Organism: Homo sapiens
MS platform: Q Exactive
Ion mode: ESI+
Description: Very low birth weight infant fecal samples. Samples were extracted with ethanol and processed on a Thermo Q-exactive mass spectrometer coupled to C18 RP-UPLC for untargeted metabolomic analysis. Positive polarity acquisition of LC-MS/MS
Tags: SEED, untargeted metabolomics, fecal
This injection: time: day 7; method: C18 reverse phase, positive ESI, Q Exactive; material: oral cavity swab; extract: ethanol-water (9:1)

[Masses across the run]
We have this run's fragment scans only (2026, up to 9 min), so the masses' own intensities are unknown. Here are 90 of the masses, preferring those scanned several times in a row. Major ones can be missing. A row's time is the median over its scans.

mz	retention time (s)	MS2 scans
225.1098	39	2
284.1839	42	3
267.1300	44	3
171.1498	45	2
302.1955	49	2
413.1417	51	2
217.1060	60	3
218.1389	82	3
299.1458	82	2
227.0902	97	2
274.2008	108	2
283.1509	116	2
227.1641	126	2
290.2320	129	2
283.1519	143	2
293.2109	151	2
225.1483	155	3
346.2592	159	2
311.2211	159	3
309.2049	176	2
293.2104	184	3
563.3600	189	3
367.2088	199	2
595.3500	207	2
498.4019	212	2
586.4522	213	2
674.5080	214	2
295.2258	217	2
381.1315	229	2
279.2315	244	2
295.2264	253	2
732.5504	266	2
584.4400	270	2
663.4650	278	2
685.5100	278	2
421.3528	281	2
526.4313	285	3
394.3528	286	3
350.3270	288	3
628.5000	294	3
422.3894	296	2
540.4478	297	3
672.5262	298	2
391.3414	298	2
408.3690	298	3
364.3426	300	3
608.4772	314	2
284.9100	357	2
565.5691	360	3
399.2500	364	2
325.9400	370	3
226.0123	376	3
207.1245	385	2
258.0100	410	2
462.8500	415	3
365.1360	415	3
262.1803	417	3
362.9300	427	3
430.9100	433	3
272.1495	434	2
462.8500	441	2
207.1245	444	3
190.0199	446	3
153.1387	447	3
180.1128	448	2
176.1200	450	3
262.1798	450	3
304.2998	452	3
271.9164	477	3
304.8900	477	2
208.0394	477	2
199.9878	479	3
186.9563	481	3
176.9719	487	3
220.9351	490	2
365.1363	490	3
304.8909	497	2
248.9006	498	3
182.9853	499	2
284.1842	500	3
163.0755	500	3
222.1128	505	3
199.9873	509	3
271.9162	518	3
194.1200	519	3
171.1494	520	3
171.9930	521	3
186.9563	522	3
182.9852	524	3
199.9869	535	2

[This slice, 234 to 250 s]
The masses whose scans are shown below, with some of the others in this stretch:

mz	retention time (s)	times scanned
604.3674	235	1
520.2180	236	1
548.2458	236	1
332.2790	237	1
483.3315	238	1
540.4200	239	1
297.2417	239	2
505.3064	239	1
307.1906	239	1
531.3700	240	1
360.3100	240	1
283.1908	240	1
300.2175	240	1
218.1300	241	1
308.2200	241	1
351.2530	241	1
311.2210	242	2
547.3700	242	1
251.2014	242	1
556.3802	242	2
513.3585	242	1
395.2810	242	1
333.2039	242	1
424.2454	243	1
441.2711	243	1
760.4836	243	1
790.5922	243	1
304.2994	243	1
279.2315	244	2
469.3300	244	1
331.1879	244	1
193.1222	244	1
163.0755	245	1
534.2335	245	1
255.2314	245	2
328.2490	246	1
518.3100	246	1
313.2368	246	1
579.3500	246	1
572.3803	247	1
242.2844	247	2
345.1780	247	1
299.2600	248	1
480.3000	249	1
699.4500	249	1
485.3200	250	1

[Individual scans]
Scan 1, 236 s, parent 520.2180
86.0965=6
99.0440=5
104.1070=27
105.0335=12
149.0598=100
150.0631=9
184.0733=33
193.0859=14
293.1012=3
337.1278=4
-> Fragments with one fitting formula: 104.1070 C5H14NO+, 86.0965 C5H12N+. Possible markers: 104.1070 (choline).

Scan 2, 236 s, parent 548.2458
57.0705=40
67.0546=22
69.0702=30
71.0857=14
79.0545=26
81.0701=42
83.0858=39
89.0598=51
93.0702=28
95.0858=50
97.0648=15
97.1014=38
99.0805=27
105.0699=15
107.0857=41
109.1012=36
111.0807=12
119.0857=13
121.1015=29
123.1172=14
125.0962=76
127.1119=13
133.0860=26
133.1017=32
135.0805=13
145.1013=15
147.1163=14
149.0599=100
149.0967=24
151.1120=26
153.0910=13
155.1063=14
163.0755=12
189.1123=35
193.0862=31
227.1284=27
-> Fragments with one fitting formula: 149.0967 C10H13O+, 147.1163 C11H15+, 145.1013 C11H13+, 133.1017 C10H13+, 123.1172 C9H15+, 121.1015 C9H13+, 119.0857 C9H11+, 109.1012 C8H13+, 107.0857 C8H11+, 105.0699 C8H9+, 97.1014 C7H13+, 95.0858 C7H11+, 93.0702 C7H9+, 89.0598 C4H9O2+, 83.0858 C6H11+, 81.0701 C6H9+, 79.0545 C6H7+, 71.0857 C5H11+, 69.0702 C5H9+, 67.0546 C5H7+, 57.0705 C4H9+. Possible markers: 89.0598 (polyethylene glycol unit). Candidate ion formulas, none certain: C21H43NO13P+ 0.13.

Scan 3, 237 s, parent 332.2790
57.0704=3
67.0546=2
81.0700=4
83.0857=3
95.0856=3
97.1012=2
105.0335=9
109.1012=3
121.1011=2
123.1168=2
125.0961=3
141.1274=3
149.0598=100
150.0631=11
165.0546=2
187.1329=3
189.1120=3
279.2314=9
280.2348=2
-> C18H38NO4+; most likely C18H34O4 as [M+NH4]+. No structure assigned.

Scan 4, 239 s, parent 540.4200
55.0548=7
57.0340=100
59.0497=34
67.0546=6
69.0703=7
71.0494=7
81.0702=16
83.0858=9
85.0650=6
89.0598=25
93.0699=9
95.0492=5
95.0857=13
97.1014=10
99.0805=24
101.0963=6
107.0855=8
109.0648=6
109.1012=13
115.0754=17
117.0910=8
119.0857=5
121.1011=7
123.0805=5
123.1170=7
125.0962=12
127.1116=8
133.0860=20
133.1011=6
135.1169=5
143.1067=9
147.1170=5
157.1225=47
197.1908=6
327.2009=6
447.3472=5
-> Fragments with one fitting formula: 147.1170 C11H15+, 135.1169 C10H15+, 133.1011 C10H13+, 123.1170 C9H15+, 121.1011 C9H13+, 119.0857 C9H11+, 109.1012 C8H13+, 107.0855 C8H11+, 97.1014 C7H13+, 95.0857 C7H11+, 93.0699 C7H9+, 89.0598 C4H9O2+, 83.0858 C6H11+, 81.0702 C6H9+, 69.0703 C5H9+, 67.0546 C5H7+, 59.0497 C3H7O+, 57.0340 C3H5O+, 55.0548 C4H7+. Possible markers: 89.0598 (polyethylene glycol unit).

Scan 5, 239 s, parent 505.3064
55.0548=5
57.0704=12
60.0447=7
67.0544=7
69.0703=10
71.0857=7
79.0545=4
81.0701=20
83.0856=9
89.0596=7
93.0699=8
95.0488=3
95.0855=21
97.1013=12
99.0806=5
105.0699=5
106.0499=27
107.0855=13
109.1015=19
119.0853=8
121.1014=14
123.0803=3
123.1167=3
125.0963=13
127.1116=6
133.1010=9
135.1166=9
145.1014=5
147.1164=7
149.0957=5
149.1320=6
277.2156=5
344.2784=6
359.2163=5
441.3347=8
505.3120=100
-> Fragments with one fitting formula: 149.1320 C11H17+, 147.1164 C11H15+, 145.1014 C11H13+, 135.1166 C10H15+, 133.1010 C10H13+, 123.1167 C9H15+, 121.1014 C9H13+, 119.0853 C9H11+, 109.1015 C8H13+, 107.0855 C8H11+, 106.0499 C3H8NO3+, 105.0699 C8H9+, 97.1013 C7H13+, 95.0855 C7H11+, 93.0699 C7H9+, 89.0596 C4H9O2+, 83.0856 C6H11+, 81.0701 C6H9+, 79.0545 C6H7+, 71.0857 C5H11+, 69.0703 C5H9+, 67.0544 C5H7+, 60.0447 C2H6NO+, 57.0704 C4H9+, 55.0548 C4H7+. Possible markers: 89.0596 (polyethylene glycol unit). Candidate ion formulas, none certain: C31H41N2O4+ 0.26.

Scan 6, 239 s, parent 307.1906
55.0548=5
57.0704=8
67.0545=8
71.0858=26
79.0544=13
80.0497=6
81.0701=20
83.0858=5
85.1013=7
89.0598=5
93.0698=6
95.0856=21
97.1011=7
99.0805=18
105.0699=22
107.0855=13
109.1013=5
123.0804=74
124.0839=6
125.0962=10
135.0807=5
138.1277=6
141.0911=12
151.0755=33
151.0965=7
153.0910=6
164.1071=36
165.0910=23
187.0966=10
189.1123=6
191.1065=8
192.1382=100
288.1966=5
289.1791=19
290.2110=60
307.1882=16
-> The ion is C18H27O4+. This scan alone may not settle the call.
Peak assignments: m/z 307.1882 C18H27O4+ precursor; m/z 289.1791 C18H25O3+; m/z 191.1065 C12H15O2+; m/z 189.1123 C9H17O4+; m/z 187.0966 C9H15O4+; m/z 165.0910 C10H13O2+; m/z 153.0910 C9H13O2+; m/z 151.0965 C6H15O4+; m/z 151.0755 C9H11O2+; m/z 141.0911 C8H13O2+; m/z 135.0807 C9H11O+; m/z 125.0962 C8H13O+; m/z 123.0804 C8H11O+; m/z 109.1013 C8H13+; m/z 107.0855 C8H11+; m/z 105.0699 C8H9+; m/z 99.0805 C6H11O+; m/z 97.1011 C7H13+; m/z 95.0856 C7H11+; m/z 93.0698 C7H9+; m/z 85.1013 C6H13+; m/z 83.0858 C6H11+; m/z 81.0701 C6H9+; m/z 79.0544 C6H7+; m/z 71.0858 C5H11+; m/z 67.0545 C5H7+; m/z 57.0704 C4H9+; m/z 55.0548 C4H7+

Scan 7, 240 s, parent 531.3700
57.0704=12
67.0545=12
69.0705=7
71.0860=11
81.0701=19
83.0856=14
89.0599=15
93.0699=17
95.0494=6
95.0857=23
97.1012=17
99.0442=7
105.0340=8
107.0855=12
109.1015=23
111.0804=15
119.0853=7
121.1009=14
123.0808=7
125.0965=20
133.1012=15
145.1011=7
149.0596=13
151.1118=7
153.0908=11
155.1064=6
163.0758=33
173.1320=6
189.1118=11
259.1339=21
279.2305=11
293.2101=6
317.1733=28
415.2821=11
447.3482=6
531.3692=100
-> C30H52NaO6+; most likely C30H52O6 as [M+Na]+. No structure assigned.
Chance of each structure for C30H52O6 [M+Na]+: CC(C)=CCCC1(C)OC(C)(C2CCC(C3(C)CCC(C4(C)CCC(C(C)(C)O)O4)O3)O2)CCC1O: 21%; CC(C)=CCCC(C)(O)C1CCC(C)(C2CCC(C3(C)CCC(C4(C)CCC(C(C)(C)O)O4)O3)O2)O1: 5%; not listed: 74%
Peak assignments: m/z 531.3692 C30H52NaO6+ precursor; m/z 447.3482 C28H47O4+; m/z 415.2821 C24H40NaO4+; m/z 317.1733 C17H26NaO4+; m/z 259.1339 C16H19O3+; m/z 189.1118 C9H17O4+; m/z 173.1320 C13H17+; m/z 163.0758 C10H11O2+; m/z 155.1064 C9H15O2+; m/z 153.0908 C9H13O2+; m/z 151.1118 C10H15O+; m/z 149.0596 C9H9O2+; m/z 145.1011 C11H13+; m/z 133.1012 C10H13+; m/z 125.0965 C8H13O+; m/z 123.0808 C8H11O+; m/z 121.1009 C9H13+; m/z 119.0853 C9H11+; m/z 111.0804 C7H11O+; m/z 109.1015 C8H13+; m/z 107.0855 C8H11+; m/z 105.0340 C7H5O+; m/z 99.0442 C5H7O2+; m/z 97.1012 C7H13+; m/z 95.0857 C7H11+; m/z 95.0494 C6H7O+; m/z 93.0699 C7H9+; m/z 83.0856 C6H11+; m/z 81.0701 C6H9+; m/z 71.0860 C5H11+; m/z 69.0705 C5H9+; m/z 67.0545 C5H7+; m/z 57.0704 C4H9+

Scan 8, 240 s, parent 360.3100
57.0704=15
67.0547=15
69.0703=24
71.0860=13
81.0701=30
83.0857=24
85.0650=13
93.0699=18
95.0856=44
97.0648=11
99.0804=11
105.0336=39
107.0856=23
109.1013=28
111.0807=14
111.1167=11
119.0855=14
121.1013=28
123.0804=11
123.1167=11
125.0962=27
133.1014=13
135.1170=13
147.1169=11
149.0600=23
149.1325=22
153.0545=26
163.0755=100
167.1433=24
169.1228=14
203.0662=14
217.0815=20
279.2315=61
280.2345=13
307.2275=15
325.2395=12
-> Best ion formula, uncertain: C20H42NO4+.
Peak assignments: m/z 279.2315 C18H31O2+; m/z 169.1228 C10H17O2+; m/z 167.1433 C11H19O+; m/z 149.1325 C11H17+; m/z 147.1169 C11H15+; m/z 135.1170 C10H15+; m/z 133.1014 C10H13+; m/z 125.0962 C8H13O+; m/z 123.1167 C9H15+; m/z 123.0804 C8H11O+; m/z 121.1013 C9H13+; m/z 119.0855 C9H11+; m/z 111.1167 C8H15+; m/z 111.0807 C7H11O+; m/z 109.1013 C8H13+; m/z 107.0856 C8H11+; m/z 105.0336 C7H5O+; m/z 99.0804 C6H11O+; m/z 97.0648 C6H9O+; m/z 95.0856 C7H11+; m/z 93.0699 C7H9+; m/z 85.0650 C5H9O+; m/z 83.0857 C6H11+; m/z 81.0701 C6H9+; m/z 71.0860 C5H11+; m/z 69.0703 C5H9+; m/z 67.0547 C5H7+; m/z 57.0704 C4H9+

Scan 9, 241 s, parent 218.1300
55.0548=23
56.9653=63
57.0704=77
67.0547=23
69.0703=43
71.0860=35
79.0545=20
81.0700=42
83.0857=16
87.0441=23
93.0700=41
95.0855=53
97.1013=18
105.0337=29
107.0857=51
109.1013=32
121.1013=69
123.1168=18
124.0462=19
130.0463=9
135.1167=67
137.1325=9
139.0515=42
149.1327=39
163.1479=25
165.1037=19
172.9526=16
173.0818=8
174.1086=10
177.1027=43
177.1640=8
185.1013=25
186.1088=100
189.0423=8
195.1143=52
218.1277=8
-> Fragments with one fitting formula: 149.1327 C11H17+, 137.1325 C10H17+, 135.1167 C10H15+, 123.1168 C9H15+, 121.1013 C9H13+, 109.1013 C8H13+, 107.0857 C8H11+, 97.1013 C7H13+, 95.0855 C7H11+, 93.0700 C7H9+, 83.0857 C6H11+, 81.0700 C6H9+, 79.0545 C6H7+, 71.0860 C5H11+, 69.0703 C5H9+, 67.0547 C5H7+, 57.0704 C4H9+, 55.0548 C4H7+.

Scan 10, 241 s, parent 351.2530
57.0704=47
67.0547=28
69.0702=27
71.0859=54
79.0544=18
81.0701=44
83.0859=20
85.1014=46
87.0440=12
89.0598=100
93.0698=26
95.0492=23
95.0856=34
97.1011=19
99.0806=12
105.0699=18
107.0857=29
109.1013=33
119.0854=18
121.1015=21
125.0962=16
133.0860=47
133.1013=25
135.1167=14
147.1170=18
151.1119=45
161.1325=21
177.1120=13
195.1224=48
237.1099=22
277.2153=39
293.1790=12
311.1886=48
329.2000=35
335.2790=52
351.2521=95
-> C21H35O4+; most likely C21H34O4 as [M+H]+. No structure assigned.
Peak assignments: m/z 351.2521 C21H35O4+ precursor; m/z 277.2153 C18H29O2+; m/z 161.1325 C12H17+; m/z 151.1119 C10H15O+; m/z 147.1170 C11H15+; m/z 135.1167 C10H15+; m/z 133.1013 C10H13+; m/z 125.0962 C8H13O+; m/z 121.1015 C9H13+; m/z 119.0854 C9H11+; m/z 109.1013 C8H13+; m/z 107.0857 C8H11+; m/z 105.0699 C8H9+; m/z 99.0806 C6H11O+; m/z 97.1011 C7H13+; m/z 95.0856 C7H11+; m/z 95.0492 C6H7O+; m/z 93.0698 C7H9+; m/z 87.0440 C4H7O2+; m/z 85.1014 C6H13+; m/z 83.0859 C6H11+; m/z 81.0701 C6H9+; m/z 79.0544 C6H7+; m/z 71.0859 C5H11+; m/z 69.0702 C5H9+; m/z 67.0547 C5H7+; m/z 57.0704 C4H9+

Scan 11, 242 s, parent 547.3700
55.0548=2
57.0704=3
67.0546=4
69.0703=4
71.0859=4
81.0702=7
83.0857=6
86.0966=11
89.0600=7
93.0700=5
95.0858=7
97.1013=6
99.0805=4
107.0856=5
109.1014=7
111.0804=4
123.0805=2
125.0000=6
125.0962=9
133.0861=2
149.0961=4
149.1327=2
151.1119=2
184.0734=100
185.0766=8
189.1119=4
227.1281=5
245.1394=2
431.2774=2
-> Fragments with one fitting formula: 109.1014 C8H13+, 107.0856 C8H11+, 97.1013 C7H13+, 95.0858 C7H11+, 93.0700 C7H9+, 89.0600 C4H9O2+, 86.0966 C5H12N+, 83.0857 C6H11+, 81.0702 C6H9+.

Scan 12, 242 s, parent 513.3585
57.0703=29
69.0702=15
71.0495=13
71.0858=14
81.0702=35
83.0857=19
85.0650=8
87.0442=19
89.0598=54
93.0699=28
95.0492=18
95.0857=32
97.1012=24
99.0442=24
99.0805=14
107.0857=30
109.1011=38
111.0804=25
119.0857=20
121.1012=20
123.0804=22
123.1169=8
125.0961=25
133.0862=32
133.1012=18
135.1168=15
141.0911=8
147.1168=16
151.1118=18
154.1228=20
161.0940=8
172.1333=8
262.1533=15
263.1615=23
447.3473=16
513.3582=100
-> Best ion formula, uncertain: C32H49O5+.
Peak assignments: m/z 513.3582 C32H49O5+ precursor; m/z 447.3473 C28H47O4+; m/z 151.1118 C10H15O+; m/z 147.1168 C11H15+; m/z 141.0911 C8H13O2+; m/z 135.1168 C10H15+; m/z 133.1012 C10H13+; m/z 125.0961 C8H13O+; m/z 123.1169 C9H15+; m/z 123.0804 C8H11O+; m/z 121.1012 C9H13+; m/z 119.0857 C9H11+; m/z 111.0804 C7H11O+; m/z 109.1011 C8H13+; m/z 107.0857 C8H11+; m/z 99.0805 C6H11O+; m/z 99.0442 C5H7O2+; m/z 97.1012 C7H13+; m/z 95.0857 C7H11+; m/z 95.0492 C6H7O+; m/z 93.0699 C7H9+; m/z 87.0442 C4H7O2+; m/z 85.0650 C5H9O+; m/z 83.0857 C6H11+; m/z 81.0702 C6H9+; m/z 71.0858 C5H11+; m/z 71.0495 C4H7O+; m/z 69.0702 C5H9+; m/z 57.0703 C4H9+

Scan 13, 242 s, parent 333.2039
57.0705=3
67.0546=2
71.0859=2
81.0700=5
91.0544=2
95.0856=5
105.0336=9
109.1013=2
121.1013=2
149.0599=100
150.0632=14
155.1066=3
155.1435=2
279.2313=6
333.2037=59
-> Best ion formula, uncertain: C18H30NaO4+. This ion alone may not settle the call.
Peak assignments: m/z 333.2037 C18H30NaO4+ precursor; m/z 149.0599 C9H9O2+; m/z 105.0336 C7H5O+; m/z 95.0856 C7H11+; m/z 81.0700 C6H9+

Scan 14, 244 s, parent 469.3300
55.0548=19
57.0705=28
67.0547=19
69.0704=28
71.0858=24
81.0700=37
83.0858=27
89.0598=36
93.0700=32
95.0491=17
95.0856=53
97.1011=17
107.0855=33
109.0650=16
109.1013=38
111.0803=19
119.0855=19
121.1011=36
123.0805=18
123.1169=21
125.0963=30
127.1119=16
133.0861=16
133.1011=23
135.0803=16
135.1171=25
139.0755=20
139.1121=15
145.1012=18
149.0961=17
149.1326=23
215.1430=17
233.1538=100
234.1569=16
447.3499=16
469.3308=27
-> Fragments with one fitting formula: 149.1326 C11H17+, 145.1012 C11H13+, 135.1171 C10H15+, 133.1011 C10H13+, 123.1169 C9H15+, 121.1011 C9H13+, 119.0855 C9H11+, 109.1013 C8H13+, 107.0855 C8H11+, 97.1011 C7H13+, 95.0856 C7H11+, 93.0700 C7H9+, 89.0598 C4H9O2+, 83.0858 C6H11+, 81.0700 C6H9+, 71.0858 C5H11+, 69.0704 C5H9+, 67.0547 C5H7+, 57.0705 C4H9+, 55.0548 C4H7+. Possible markers: 89.0598 (polyethylene glycol unit). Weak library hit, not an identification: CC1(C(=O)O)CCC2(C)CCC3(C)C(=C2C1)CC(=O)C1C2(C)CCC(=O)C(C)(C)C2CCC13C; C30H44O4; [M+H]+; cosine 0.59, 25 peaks. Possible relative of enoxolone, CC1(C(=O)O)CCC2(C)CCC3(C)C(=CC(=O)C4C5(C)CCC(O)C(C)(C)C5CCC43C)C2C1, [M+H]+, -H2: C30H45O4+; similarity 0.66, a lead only.

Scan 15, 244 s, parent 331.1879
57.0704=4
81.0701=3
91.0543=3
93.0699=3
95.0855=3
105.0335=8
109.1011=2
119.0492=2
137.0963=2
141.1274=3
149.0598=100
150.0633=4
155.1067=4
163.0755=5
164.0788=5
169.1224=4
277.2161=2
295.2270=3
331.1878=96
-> Tentatively 2-(2-heptoxyethoxy)ethyl benzoate, CCCCCCCOCCOCCOC(=O)c1ccccc1 (C18H28O4, [M+Na]+).
Chance of each structure for C18H28O4 [M+Na]+: 2-(2-heptoxyethoxy)ethyl benzoate, CCCCCCCOCCOCCOC(=O)c1ccccc1: 54%; not listed: 46%
Peak assignments: m/z 331.1878 C18H28NaO4+ precursor; m/z 169.1224 C10H17O2+; m/z 163.0755 C10H11O2+; m/z 155.1067 C9H15O2+; m/z 149.0598 C9H9O2+; m/z 105.0335 C7H5O+

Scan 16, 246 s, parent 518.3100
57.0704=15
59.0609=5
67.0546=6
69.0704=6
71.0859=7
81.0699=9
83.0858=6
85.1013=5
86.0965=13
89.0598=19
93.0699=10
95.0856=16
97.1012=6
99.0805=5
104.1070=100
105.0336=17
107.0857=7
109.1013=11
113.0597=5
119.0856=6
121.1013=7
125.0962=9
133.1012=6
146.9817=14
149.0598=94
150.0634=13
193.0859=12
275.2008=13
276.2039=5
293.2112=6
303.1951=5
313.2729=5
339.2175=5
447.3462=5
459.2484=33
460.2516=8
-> Fragments with one fitting formula: 133.1012 C10H13+, 121.1013 C9H13+, 119.0856 C9H11+, 109.1013 C8H13+, 107.0857 C8H11+, 104.1070 C5H14NO+, 97.1012 C7H13+, 95.0856 C7H11+, 93.0699 C7H9+, 89.0598 C4H9O2+, 86.0965 C5H12N+, 83.0858 C6H11+, 81.0699 C6H9+, 71.0859 C5H11+, 69.0704 C5H9+, 67.0546 C5H7+, 57.0704 C4H9+. Possible markers: 104.1070 (choline), 89.0598 (polyethylene glycol unit).

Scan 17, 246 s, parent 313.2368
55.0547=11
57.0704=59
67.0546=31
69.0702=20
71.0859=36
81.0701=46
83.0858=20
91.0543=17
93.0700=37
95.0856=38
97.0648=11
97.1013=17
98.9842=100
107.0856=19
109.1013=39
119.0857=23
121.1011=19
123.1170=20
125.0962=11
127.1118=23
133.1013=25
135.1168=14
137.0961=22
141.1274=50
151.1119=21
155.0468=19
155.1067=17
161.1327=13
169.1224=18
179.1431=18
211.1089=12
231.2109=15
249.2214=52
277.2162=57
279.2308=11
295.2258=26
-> The ion is C18H33O4+.
Peak assignments: m/z 295.2258 C18H31O3+; m/z 277.2162 C18H29O2+; m/z 249.2214 C17H29O+; m/z 231.2109 C17H27+; m/z 179.1431 C12H19O+; m/z 169.1224 C10H17O2+; m/z 161.1327 C12H17+; m/z 155.1067 C9H15O2+; m/z 151.1119 C10H15O+; m/z 141.1274 C9H17O+; m/z 137.0961 C9H13O+; m/z 135.1168 C10H15+; m/z 133.1013 C10H13+; m/z 127.1118 C8H15O+; m/z 125.0962 C8H13O+; m/z 123.1170 C9H15+; m/z 121.1011 C9H13+; m/z 119.0857 C9H11+; m/z 109.1013 C8H13+; m/z 107.0856 C8H11+; m/z 97.1013 C7H13+; m/z 97.0648 C6H9O+; m/z 95.0856 C7H11+; m/z 93.0700 C7H9+; m/z 91.0543 C7H7+; m/z 83.0858 C6H11+; m/z 81.0701 C6H9+; m/z 71.0859 C5H11+; m/z 69.0702 C5H9+; m/z 67.0546 C5H7+; m/z 57.0704 C4H9+; m/z 55.0547 C4H7+

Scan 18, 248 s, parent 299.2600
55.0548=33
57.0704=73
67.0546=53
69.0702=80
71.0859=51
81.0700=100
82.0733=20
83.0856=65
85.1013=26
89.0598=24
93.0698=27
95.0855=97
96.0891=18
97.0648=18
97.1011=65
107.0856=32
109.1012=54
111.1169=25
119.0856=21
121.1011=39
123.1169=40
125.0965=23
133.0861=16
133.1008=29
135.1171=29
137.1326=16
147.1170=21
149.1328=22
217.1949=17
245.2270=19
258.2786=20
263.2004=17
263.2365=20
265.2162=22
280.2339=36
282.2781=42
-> C18H35O3+; most likely C18H34O3 as [M+H]+. No structure assigned. Class: Fatty Acyls.
Chance of each structure for C18H34O3 [M+H]+: 9-Oxooctadecanoic acid, CCCCCCCCCC(=O)CCCCCCCC(=O)O: 46%; 10-Oxooctadecanoic acid, CCCCCCCCC(=O)CCCCCCCCC(=O)O: 5%; FA 18:1+1O, CCCCCCCCC1OC1CCCCCCCC(=O)O: 4%; not listed: 45%
Peak assignments: m/z 265.2162 C17H29O2+; m/z 263.2365 C18H31O+; m/z 245.2270 C18H29+; m/z 217.1949 C16H25+; m/z 149.1328 C11H17+; m/z 147.1170 C11H15+; m/z 137.1326 C10H17+; m/z 135.1171 C10H15+; m/z 133.1008 C10H13+; m/z 125.0965 C8H13O+; m/z 123.1169 C9H15+; m/z 121.1011 C9H13+; m/z 119.0856 C9H11+; m/z 111.1169 C8H15+; m/z 109.1012 C8H13+; m/z 107.0856 C8H11+; m/z 97.1011 C7H13+; m/z 97.0648 C6H9O+; m/z 95.0855 C7H11+; m/z 93.0698 C7H9+; m/z 85.1013 C6H13+; m/z 83.0856 C6H11+; m/z 81.0700 C6H9+; m/z 71.0859 C5H11+; m/z 69.0702 C5H9+; m/z 67.0546 C5H7+; m/z 57.0704 C4H9+; m/z 55.0548 C4H7+

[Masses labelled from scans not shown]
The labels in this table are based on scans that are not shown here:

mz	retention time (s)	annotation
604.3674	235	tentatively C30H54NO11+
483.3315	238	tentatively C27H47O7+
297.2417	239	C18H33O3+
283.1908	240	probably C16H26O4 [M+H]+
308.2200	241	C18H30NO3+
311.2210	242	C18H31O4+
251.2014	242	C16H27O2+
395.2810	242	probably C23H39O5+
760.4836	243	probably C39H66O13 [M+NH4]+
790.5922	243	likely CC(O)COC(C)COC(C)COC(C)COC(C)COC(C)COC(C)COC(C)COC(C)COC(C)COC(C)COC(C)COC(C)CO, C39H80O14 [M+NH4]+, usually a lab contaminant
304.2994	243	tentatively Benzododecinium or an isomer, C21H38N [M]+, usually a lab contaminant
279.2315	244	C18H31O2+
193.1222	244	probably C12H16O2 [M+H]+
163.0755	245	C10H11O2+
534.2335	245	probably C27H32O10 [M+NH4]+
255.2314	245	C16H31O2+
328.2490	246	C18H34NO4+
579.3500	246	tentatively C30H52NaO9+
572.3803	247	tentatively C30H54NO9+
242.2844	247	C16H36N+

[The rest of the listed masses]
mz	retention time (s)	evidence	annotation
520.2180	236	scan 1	unknown
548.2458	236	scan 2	unknown
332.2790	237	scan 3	probably C18H34O4 [M+NH4]+
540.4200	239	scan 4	unknown
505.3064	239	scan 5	unknown
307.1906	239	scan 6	probably C18H27O4+
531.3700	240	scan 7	probably C30H52O6 [M+Na]+
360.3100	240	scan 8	tentatively C20H42NO4+
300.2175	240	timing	probably [M+NH4]+ of the molecule that gives 283.1908 (C16H26O4)
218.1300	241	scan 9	unknown
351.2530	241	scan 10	probably C21H34O4 [M+H]+
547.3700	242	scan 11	unknown
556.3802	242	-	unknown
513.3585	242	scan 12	tentatively C32H49O5+
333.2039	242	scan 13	tentatively C18H30NaO4+
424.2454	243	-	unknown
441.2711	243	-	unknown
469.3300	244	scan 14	unknown
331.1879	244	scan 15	tentatively 2-(2-heptoxyethoxy)ethyl benzoate, C18H28O4 [M+Na]+, usually a lab contaminant
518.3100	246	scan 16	unknown
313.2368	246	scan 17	C18H33O4+
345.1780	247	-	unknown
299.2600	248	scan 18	probably C18H34O3 [M+H]+
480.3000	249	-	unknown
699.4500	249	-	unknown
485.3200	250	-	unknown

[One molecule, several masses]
- At 240 s, 2 masses probably come from one molecule, C16H26O4: 283.1908 [M+H]+ and 300.2175 [M+NH4]+.